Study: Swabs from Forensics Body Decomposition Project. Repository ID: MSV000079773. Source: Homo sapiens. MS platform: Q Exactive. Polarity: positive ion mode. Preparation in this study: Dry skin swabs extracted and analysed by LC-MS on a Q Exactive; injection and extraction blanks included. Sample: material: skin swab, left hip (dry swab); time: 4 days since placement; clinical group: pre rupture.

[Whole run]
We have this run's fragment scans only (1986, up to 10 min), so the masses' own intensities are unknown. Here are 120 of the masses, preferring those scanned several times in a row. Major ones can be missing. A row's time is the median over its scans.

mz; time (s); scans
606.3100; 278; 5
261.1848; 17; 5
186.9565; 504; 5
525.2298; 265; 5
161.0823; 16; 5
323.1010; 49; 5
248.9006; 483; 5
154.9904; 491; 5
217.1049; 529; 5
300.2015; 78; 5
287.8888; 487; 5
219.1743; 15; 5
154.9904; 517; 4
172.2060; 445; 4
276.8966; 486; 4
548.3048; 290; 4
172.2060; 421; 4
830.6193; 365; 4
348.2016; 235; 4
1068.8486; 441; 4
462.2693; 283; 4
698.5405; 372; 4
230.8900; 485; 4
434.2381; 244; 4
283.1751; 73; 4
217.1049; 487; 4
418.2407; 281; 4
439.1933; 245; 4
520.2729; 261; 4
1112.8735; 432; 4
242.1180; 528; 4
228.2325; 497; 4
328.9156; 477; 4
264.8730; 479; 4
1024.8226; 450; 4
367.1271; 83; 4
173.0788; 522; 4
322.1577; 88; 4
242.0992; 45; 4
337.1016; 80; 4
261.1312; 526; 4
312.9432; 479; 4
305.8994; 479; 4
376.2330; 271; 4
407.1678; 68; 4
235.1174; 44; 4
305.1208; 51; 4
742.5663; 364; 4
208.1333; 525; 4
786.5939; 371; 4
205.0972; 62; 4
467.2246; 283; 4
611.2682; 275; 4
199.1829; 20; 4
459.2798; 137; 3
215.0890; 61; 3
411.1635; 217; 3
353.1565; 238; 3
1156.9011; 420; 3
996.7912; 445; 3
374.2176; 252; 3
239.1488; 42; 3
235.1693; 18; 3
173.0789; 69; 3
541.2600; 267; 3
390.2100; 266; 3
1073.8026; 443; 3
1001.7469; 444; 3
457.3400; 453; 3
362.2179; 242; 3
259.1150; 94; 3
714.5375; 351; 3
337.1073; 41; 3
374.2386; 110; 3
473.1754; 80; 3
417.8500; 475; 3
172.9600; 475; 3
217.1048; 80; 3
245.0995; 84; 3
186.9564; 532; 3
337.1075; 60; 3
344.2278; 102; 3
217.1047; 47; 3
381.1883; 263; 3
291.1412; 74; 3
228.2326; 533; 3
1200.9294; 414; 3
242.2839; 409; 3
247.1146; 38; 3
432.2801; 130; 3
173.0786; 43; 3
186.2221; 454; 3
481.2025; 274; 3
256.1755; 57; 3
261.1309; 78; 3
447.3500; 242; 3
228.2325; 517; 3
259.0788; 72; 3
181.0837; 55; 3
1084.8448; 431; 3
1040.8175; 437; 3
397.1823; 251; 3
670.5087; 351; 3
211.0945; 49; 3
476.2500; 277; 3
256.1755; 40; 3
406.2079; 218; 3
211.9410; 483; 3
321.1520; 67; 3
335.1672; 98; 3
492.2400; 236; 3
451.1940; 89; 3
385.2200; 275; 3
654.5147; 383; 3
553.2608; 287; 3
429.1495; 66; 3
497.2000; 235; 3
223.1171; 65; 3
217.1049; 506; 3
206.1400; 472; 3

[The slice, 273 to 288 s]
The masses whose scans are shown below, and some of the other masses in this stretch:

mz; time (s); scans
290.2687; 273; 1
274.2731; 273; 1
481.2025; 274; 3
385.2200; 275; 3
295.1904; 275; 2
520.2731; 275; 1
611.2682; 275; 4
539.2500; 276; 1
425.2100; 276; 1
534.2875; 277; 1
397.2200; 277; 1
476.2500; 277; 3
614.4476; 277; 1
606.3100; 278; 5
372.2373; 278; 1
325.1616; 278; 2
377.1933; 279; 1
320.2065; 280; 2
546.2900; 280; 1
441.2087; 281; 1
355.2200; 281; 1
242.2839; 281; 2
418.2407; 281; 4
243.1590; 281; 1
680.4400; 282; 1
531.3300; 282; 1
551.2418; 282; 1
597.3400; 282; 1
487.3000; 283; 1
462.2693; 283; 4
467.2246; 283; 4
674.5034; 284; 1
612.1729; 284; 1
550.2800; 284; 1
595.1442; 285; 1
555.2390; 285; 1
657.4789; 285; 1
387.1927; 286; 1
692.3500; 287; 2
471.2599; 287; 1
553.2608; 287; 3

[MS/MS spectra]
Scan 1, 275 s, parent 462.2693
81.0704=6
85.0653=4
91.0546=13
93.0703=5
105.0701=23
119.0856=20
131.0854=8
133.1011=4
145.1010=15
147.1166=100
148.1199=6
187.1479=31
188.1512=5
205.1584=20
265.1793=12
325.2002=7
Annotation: Ion C22H40NO9+, likely [M+NH4]+ of C22H36O9; structure open. (p = 0.99). Likely class: Carboxylic acids and derivatives.
Annotated peaks:
  325.2002 = C18H29O5+
  265.1793 = C16H25O3+
  205.1584 = C14H21O+
  187.1479 = C14H19+
  147.1166 = C11H15+
  145.1010 = C11H13+
  131.0854 = C10H11+
  119.0856 = C9H11+
  105.0701 = C8H9+
  93.0703 = C7H9+
  91.0546 = C7H7+
  85.0653 = C5H9O+
  81.0704 = C6H9+

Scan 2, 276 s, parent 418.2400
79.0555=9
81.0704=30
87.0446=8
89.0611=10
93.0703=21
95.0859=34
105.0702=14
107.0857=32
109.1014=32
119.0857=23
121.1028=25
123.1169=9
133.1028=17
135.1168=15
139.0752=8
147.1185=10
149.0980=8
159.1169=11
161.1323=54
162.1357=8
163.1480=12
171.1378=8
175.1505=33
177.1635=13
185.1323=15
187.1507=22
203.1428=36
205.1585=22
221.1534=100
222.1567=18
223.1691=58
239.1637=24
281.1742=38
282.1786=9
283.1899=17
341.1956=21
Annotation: Fragments with one fitting formula: 163.1480 C12H19+, 161.1323 C12H17+, 159.1169 C12H15+, 135.1168 C10H15+, 123.1169 C9H15+, 119.0857 C9H11+, 109.1014 C8H13+, 107.0857 C8H11+, 105.0702 C8H9+, 95.0859 C7H11+, 93.0703 C7H9+, 87.0446 C4H7O2+, 81.0704 C6H9+. No formula scored well. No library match.

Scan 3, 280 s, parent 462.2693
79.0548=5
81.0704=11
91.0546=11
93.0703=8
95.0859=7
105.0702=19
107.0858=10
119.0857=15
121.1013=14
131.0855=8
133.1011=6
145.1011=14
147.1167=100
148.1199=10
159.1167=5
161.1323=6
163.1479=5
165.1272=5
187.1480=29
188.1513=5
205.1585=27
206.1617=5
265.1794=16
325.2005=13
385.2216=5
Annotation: Ion C22H40NO9+, likely [M+NH4]+ of C22H36O9; structure open. (p = 0.99).
Annotated peaks:
  385.2216 = C20H33O7+
  325.2005 = C18H29O5+
  265.1794 = C16H25O3+
  205.1585 = C14H21O+
  187.1480 = C14H19+
  165.1272 = C11H17O+
  163.1479 = C12H19+
  161.1323 = C12H17+
  159.1167 = C12H15+
  147.1167 = C11H15+
  145.1011 = C11H13+
  131.0855 = C10H11+
  121.1013 = C9H13+
  119.0857 = C9H11+
  107.0858 = C8H11+
  105.0702 = C8H9+
  95.0859 = C7H11+
  93.0703 = C7H9+
  91.0546 = C7H7+
  81.0704 = C6H9+
  79.0548 = C6H7+

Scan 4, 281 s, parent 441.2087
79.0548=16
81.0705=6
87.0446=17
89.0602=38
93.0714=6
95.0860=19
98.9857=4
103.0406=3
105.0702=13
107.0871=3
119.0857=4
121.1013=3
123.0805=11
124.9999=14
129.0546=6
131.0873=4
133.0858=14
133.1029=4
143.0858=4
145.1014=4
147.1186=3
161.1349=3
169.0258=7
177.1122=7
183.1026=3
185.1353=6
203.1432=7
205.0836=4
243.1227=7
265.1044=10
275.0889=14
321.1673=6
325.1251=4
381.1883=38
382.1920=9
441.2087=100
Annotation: Ion formula probably C20H34NaO9+. Another ion of the same compound would help confirm this. (p = 0.75).
Annotated peaks:
  441.2087 = C20H34NaO9+ precursor
  381.1883 = C18H30NaO7+
  325.1251 = C14H22NaO7+
  321.1673 = C16H26NaO5+
  265.1044 = C12H18NaO5+
  243.1227 = C12H19O5+
  205.0836 = C10H14NaO3+
  203.1432 = C14H19O+
  183.1026 = C10H15O3+
  145.1014 = C11H13+
  143.0858 = C11H11+
  129.0546 = C6H9O3+
  123.0805 = C8H11O+
  121.1013 = C9H13+
  119.0857 = C9H11+
  105.0702 = C8H9+
  95.0860 = C7H11+
  89.0602 = C4H9O2+
  87.0446 = C4H7O2+
  81.0705 = C6H9+
  79.0548 = C6H7+

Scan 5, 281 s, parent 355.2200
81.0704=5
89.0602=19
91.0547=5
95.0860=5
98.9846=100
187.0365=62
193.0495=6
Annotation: Fragments with one fitting formula: 91.0547 C7H7+, 89.0602 C4H9O2+, 81.0704 C6H9+. Possible markers: 89.0602 (polyethylene glycol unit). No formula scored well. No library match.

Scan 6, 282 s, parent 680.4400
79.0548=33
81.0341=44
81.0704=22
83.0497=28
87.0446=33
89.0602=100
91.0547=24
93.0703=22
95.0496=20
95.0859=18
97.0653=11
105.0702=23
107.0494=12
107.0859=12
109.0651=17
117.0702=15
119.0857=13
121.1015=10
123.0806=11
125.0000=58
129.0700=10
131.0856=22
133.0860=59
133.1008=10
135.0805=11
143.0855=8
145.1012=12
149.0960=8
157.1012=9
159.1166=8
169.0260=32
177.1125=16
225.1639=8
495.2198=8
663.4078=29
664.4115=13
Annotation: Fragments with one fitting formula: 159.1166 C12H15+, 157.1012 C12H13+, 145.1012 C11H13+, 143.0855 C11H11+, 131.0856 C10H11+, 129.0700 C10H9+, 123.0806 C8H11O+, 121.1015 C9H13+, 119.0857 C9H11+, 117.0702 C9H9+, 109.0651 C7H9O+, 107.0859 C8H11+, 107.0494 C7H7O+, 105.0702 C8H9+, 97.0653 C6H9O+, 95.0859 C7H11+, 95.0496 C6H7O+, 93.0703 C7H9+, 91.0547 C7H7+, 89.0602 C4H9O2+, 87.0446 C4H7O2+, 83.0497 C5H7O+, 81.0704 C6H9+, 81.0341 C5H5O+, 79.0548 C6H7+. Possible markers: 91.0547 (benzyl or tropylium), 89.0602 (polyethylene glycol unit). No formula scored well. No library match.

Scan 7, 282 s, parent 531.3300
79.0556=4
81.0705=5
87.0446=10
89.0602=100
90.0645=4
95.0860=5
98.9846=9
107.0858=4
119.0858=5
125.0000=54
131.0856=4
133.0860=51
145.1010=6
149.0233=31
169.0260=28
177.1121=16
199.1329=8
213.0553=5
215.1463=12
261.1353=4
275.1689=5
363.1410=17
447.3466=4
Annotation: Fragments with one fitting formula: 145.1010 C11H13+, 119.0858 C9H11+, 95.0860 C7H11+, 89.0602 C4H9O2+, 87.0446 C4H7O2+, 81.0705 C6H9+. Possible markers: 89.0602 (polyethylene glycol unit). Candidate ion formulas, none certain: C24H52O10P+ 0.25; C29H48NaO7+ 0.15. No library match.

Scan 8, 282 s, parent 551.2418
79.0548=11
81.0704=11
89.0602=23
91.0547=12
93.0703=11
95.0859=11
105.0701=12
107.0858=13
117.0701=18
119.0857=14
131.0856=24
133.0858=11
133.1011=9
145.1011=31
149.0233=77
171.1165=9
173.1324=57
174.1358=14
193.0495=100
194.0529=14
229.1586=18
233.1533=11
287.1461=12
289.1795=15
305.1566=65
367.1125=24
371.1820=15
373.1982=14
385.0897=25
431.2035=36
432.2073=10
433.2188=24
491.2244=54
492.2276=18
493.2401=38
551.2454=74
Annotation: Fragments with one fitting formula: 173.1324 C13H17+, 171.1165 C13H15+, 145.1011 C11H13+, 131.0856 C10H11+, 119.0857 C9H11+, 117.0701 C9H9+, 107.0858 C8H11+, 105.0701 C8H9+, 95.0859 C7H11+, 93.0703 C7H9+, 91.0547 C7H7+, 89.0602 C4H9O2+, 81.0704 C6H9+, 79.0548 C6H7+. Possible markers: 89.0602 (polyethylene glycol unit). No formula scored well. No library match.

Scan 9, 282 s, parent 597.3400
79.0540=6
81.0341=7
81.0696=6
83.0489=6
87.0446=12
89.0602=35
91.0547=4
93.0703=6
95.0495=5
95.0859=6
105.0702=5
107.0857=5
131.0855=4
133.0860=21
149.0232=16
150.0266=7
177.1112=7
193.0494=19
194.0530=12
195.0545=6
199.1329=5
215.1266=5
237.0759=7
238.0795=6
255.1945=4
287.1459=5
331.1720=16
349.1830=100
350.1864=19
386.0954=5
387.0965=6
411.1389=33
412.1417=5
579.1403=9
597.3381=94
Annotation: Fragments with one fitting formula: 95.0859 C7H11+, 93.0703 C7H9+, 89.0602 C4H9O2+, 87.0446 C4H7O2+, 81.0696 C6H9+, 81.0341 C5H5O+, 79.0540 C6H7+. Possible markers: 89.0602 (polyethylene glycol unit). No formula scored well. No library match.

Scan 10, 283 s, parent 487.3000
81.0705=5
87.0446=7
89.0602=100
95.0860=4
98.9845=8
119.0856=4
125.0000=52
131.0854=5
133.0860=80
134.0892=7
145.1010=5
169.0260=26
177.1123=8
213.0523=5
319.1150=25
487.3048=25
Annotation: Fragments with one fitting formula: 89.0602 C4H9O2+, 87.0446 C4H7O2+. Possible markers: 89.0602 (polyethylene glycol unit). No formula scored well. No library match.

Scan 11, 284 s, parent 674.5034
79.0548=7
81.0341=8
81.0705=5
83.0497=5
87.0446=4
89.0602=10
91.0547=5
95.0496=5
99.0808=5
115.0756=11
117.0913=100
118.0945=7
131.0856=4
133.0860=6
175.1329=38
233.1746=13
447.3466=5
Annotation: [M+NH4]+ of C33H68O12; best candidate, uncertain: PPG (11), CC(O)COC(C)COC(C)COC(C)COC(C)COC(C)COC(C)COC(C)COC(C)COC(C)COC(C)CO. (p = 0.68).
Candidates for C33H68O12 [M+NH4]+, with the chance of each:
  0.68 PPG (11), CC(O)COC(C)COC(C)COC(C)COC(C)COC(C)COC(C)COC(C)COC(C)COC(C)COC(C)CO
  0.32 something else
Annotated peaks:
  233.1746 = C12H25O4+
  175.1329 = C9H19O3+
  131.0856 = C10H11+
  117.0913 = C6H13O2+
  115.0756 = C6H11O2+
  99.0808 = C6H11O+
  95.0496 = C6H7O+
  91.0547 = C7H7+
  89.0602 = C4H9O2+
  87.0446 = C4H7O2+
  83.0497 = C5H7O+
  81.0705 = C6H9+
  81.0341 = C5H5O+
  79.0548 = C6H7+

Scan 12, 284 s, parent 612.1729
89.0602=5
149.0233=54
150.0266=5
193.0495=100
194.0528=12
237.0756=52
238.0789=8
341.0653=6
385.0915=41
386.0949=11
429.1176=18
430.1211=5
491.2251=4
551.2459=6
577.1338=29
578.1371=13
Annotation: Tentatively O=C(O)c1ccc(C(=O)OCCOC(=O)c2ccc(C(=O)OCCOC(=O)c3ccc(C(=O)OCCO)cc3)cc2)cc1 or a related isomer (C30H26O13, [M+NH4]+). (p = 0.50).
Candidates for C30H26O13 [M+NH4]+, with the chance of each:
  0.26 O=C(O)c1ccc(C(=O)OCCOC(=O)c2ccc(C(=O)OCCOC(=O)c3ccc(C(=O)OCCO)cc3)cc2)cc1
  0.74 something else
Annotated peaks:
  577.1338 = C30H25O12+
  429.1176 = C22H21O9+
  385.0915 = C20H17O8+
  341.0653 = C18H13O7+
  237.0756 = C12H13O5+
  193.0495 = C10H9O4+
  149.0233 = C8H5O3+
  89.0602 = C4H9O2+

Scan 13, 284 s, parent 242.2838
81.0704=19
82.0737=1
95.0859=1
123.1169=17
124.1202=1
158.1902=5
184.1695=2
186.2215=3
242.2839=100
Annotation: Composition C16H36N+; not identified further.

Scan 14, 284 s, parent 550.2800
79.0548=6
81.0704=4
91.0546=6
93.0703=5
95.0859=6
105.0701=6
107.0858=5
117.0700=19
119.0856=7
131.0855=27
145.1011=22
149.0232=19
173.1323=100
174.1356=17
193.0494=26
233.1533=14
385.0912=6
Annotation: Fragments with one fitting formula: 173.1323 C13H17+, 145.1011 C11H13+, 131.0855 C10H11+, 119.0856 C9H11+, 117.0700 C9H9+, 105.0701 C8H9+, 95.0859 C7H11+, 93.0703 C7H9+, 91.0546 C7H7+, 79.0548 C6H7+. No formula scored well. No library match.

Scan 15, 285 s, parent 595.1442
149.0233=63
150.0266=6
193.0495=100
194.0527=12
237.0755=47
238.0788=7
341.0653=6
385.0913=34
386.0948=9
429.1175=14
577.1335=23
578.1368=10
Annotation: Elutes with scan 12, and together they fit one molecule, C30H26O13, as [M+NH4]+ there and [M+H]+ here. [M+H]+ of C30H26O13; best candidate, uncertain: O=C(O)c1ccc(C(=O)OCCOC(=O)c2ccc(C(=O)OCCOC(=O)c3ccc(C(=O)OCCO)cc3)cc2)cc1. (p = 0.61).
Candidates for C30H26O13 [M+H]+, with the chance of each:
  0.61 O=C(O)c1ccc(C(=O)OCCOC(=O)c2ccc(C(=O)OCCOC(=O)c3ccc(C(=O)OCCO)cc3)cc2)cc1
  0.39 something else
Annotated peaks:
  577.1335 = C30H25O12+
  429.1175 = C22H21O9+
  385.0913 = C20H17O8+
  341.0653 = C18H13O7+
  237.0755 = C12H13O5+
  193.0495 = C10H9O4+
  149.0233 = C8H5O3+

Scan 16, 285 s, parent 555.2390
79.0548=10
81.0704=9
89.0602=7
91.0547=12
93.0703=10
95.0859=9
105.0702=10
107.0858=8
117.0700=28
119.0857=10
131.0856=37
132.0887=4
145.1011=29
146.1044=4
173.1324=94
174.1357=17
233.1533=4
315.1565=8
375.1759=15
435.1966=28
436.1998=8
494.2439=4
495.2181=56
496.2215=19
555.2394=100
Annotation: Mass differences fit C2H4O2 to 495.2181, C6H12O6 to 375.1759. Fragments with one fitting formula: 173.1324 C13H17+, 145.1011 C11H13+, 131.0856 C10H11+, 119.0857 C9H11+, 117.0700 C9H9+, 107.0858 C8H11+, 105.0702 C8H9+, 95.0859 C7H11+, 93.0703 C7H9+, 91.0547 C7H7+, 89.0602 C4H9O2+, 81.0704 C6H9+, 79.0548 C6H7+. No formula scored well. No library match.

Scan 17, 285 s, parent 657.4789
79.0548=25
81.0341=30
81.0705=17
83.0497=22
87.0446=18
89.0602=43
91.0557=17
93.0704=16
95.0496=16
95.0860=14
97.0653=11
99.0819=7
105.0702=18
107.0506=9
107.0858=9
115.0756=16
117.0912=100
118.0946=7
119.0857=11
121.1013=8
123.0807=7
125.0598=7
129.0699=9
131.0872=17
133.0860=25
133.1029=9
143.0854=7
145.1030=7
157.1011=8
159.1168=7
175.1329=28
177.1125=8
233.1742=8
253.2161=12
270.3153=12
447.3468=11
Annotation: Elutes with scan 11, and together they fit one molecule, C33H68O12, as [M+NH4]+ there and [M+H]+ here. [M+H]+ of C33H68O12, probably PPG (11), CC(O)COC(C)COC(C)COC(C)COC(C)COC(C)COC(C)COC(C)COC(C)COC(C)COC(C)CO. (p = 0.77).
Candidates for C33H68O12 [M+H]+, with the chance of each:
  0.77 PPG (11), CC(O)COC(C)COC(C)COC(C)COC(C)COC(C)COC(C)COC(C)COC(C)COC(C)COC(C)CO
  0.23 something else
Annotated peaks:
  253.2161 = C16H29O2+
  233.1742 = C12H25O4+
  175.1329 = C9H19O3+
  159.1168 = C12H15+
  157.1011 = C12H13+
  143.0854 = C11H11+
  129.0699 = C10H9+
  125.0598 = C7H9O2+
  123.0807 = C8H11O+
  121.1013 = C9H13+
  119.0857 = C9H11+
  117.0912 = C6H13O2+
  115.0756 = C6H11O2+
  107.0858 = C8H11+
  105.0702 = C8H9+
  97.0653 = C6H9O+
  95.0860 = C7H11+
  95.0496 = C6H7O+
  93.0704 = C7H9+
  89.0602 = C4H9O2+ (*COC(C)CO)
  87.0446 = C4H7O2+
  83.0497 = C5H7O+
  81.0705 = C6H9+
  81.0341 = C5H5O+
  79.0548 = C6H7+

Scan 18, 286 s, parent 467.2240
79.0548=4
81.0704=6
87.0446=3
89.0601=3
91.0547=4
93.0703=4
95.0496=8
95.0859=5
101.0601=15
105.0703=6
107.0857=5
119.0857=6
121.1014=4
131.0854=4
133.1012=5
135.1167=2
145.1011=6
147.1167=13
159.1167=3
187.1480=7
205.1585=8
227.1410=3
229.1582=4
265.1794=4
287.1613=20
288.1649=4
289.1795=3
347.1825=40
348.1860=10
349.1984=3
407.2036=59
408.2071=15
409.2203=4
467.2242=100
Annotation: Elutes with scan 1, and together they fit one molecule, C22H36O9, as [M+NH4]+ there and [M+Na]+ here. So this ion is probably C22H36NaO9+.
Annotated peaks:
  467.2242 = C22H36NaO9+ precursor
  409.2203 = C20H34NaO7+
  407.2036 = C20H32NaO7+
  349.1984 = C18H30NaO5+
  347.1825 = C18H28NaO5+
  287.1613 = C16H24NaO3+
  265.1794 = C16H25O3+
  229.1582 = C16H21O+
  227.1410 = C14H20NaO+
  205.1585 = C14H21O+
  187.1480 = C14H19+
  159.1167 = C12H15+
  147.1167 = C11H15+
  145.1011 = C11H13+
  135.1167 = C10H15+
  131.0854 = C10H11+
  121.1014 = C9H13+
  119.0857 = C9H11+
  107.0857 = C8H11+
  105.0703 = C8H9+
  101.0601 = C5H9O2+
  95.0859 = C7H11+
  95.0496 = C6H7O+
  93.0703 = C7H9+
  91.0547 = C7H7+
  89.0601 = C4H9O2+
  87.0446 = C4H7O2+
  81.0704 = C6H9+
  79.0548 = C6H7+

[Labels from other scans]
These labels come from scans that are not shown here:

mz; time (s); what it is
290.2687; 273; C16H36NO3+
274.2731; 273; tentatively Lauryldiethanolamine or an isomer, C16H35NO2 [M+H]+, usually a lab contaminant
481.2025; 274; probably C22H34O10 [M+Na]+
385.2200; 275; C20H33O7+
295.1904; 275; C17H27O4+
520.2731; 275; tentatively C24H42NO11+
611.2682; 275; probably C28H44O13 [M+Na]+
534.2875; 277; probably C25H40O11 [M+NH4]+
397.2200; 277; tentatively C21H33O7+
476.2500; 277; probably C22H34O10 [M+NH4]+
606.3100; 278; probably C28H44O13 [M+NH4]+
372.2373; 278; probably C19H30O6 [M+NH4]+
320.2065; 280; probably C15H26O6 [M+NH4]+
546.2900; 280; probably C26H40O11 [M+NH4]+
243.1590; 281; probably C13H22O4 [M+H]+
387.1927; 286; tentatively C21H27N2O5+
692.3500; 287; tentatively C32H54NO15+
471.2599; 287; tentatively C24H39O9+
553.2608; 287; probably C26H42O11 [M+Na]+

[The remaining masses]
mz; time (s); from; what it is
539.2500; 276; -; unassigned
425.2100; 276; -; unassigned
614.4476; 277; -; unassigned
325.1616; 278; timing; probably [M+Na]+ of the molecule that gives 320.2065 (C15H26O6)
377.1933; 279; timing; probably [M+Na]+ of the molecule that gives 372.2373 (C19H30O6)
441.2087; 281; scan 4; tentatively C20H34NaO9+
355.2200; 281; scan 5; unassigned
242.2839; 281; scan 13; probably C16H36N+
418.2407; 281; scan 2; unassigned
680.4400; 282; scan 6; unassigned
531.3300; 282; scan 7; unassigned
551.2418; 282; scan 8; unassigned
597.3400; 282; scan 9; unassigned
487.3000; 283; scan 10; unassigned
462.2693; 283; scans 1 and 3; probably C22H36O9 [M+NH4]+
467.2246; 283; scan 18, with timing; probably [M+Na]+ of the molecule that gives 462.2693 (C22H36O9)
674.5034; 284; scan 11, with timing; probably [M+NH4]+ of the molecule that gives 657.4789 (likely PPG (11)), usually a lab contaminant
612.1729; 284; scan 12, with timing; probably [M+NH4]+ of the molecule that gives 595.1442 (C30H26O13), usually a lab contaminant
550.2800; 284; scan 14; unassigned
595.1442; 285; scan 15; tentatively O=C(O)c1ccc(C(=O)OCCOC(=O)c2ccc(C(=O)OCCOC(=O)c3ccc(C(=O)OCCO)cc3)cc2)cc1, C30H26O13 [M+H]+, usually a lab contaminant
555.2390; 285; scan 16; unassigned
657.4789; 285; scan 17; likely PPG (11), C33H68O12 [M+H]+, usually a lab contaminant

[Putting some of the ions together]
- At 278 s, 2 masses probably come from one molecule, C19H30O6: 372.2373 [M+NH4]+ and 377.1933 [M+Na]+.
- At 280 s, 2 masses probably come from one molecule, C15H26O6: 320.2065 [M+NH4]+ and 325.1616 [M+Na]+.
- At 283 s, 2 masses probably come from one molecule, C22H36O9: 462.2693 [M+NH4]+ and 467.2246 [M+Na]+.
- At 285 s, 2 masses probably come from one molecule, tentatively O=C(O)c1ccc(C(=O)OCCOC(=O)c2ccc(C(=O)OCCOC(=O)c3ccc(C(=O)OCCO)cc3)cc2)cc1 (C30H26O13), usually a lab contaminant: 595.1442 [M+H]+ and 612.1729 [M+NH4]+.
- At 285 s, 2 masses probably come from one molecule, likely PPG (11) (C33H68O12), usually a lab contaminant: 657.4789 [M+H]+ and 674.5034 [M+NH4]+.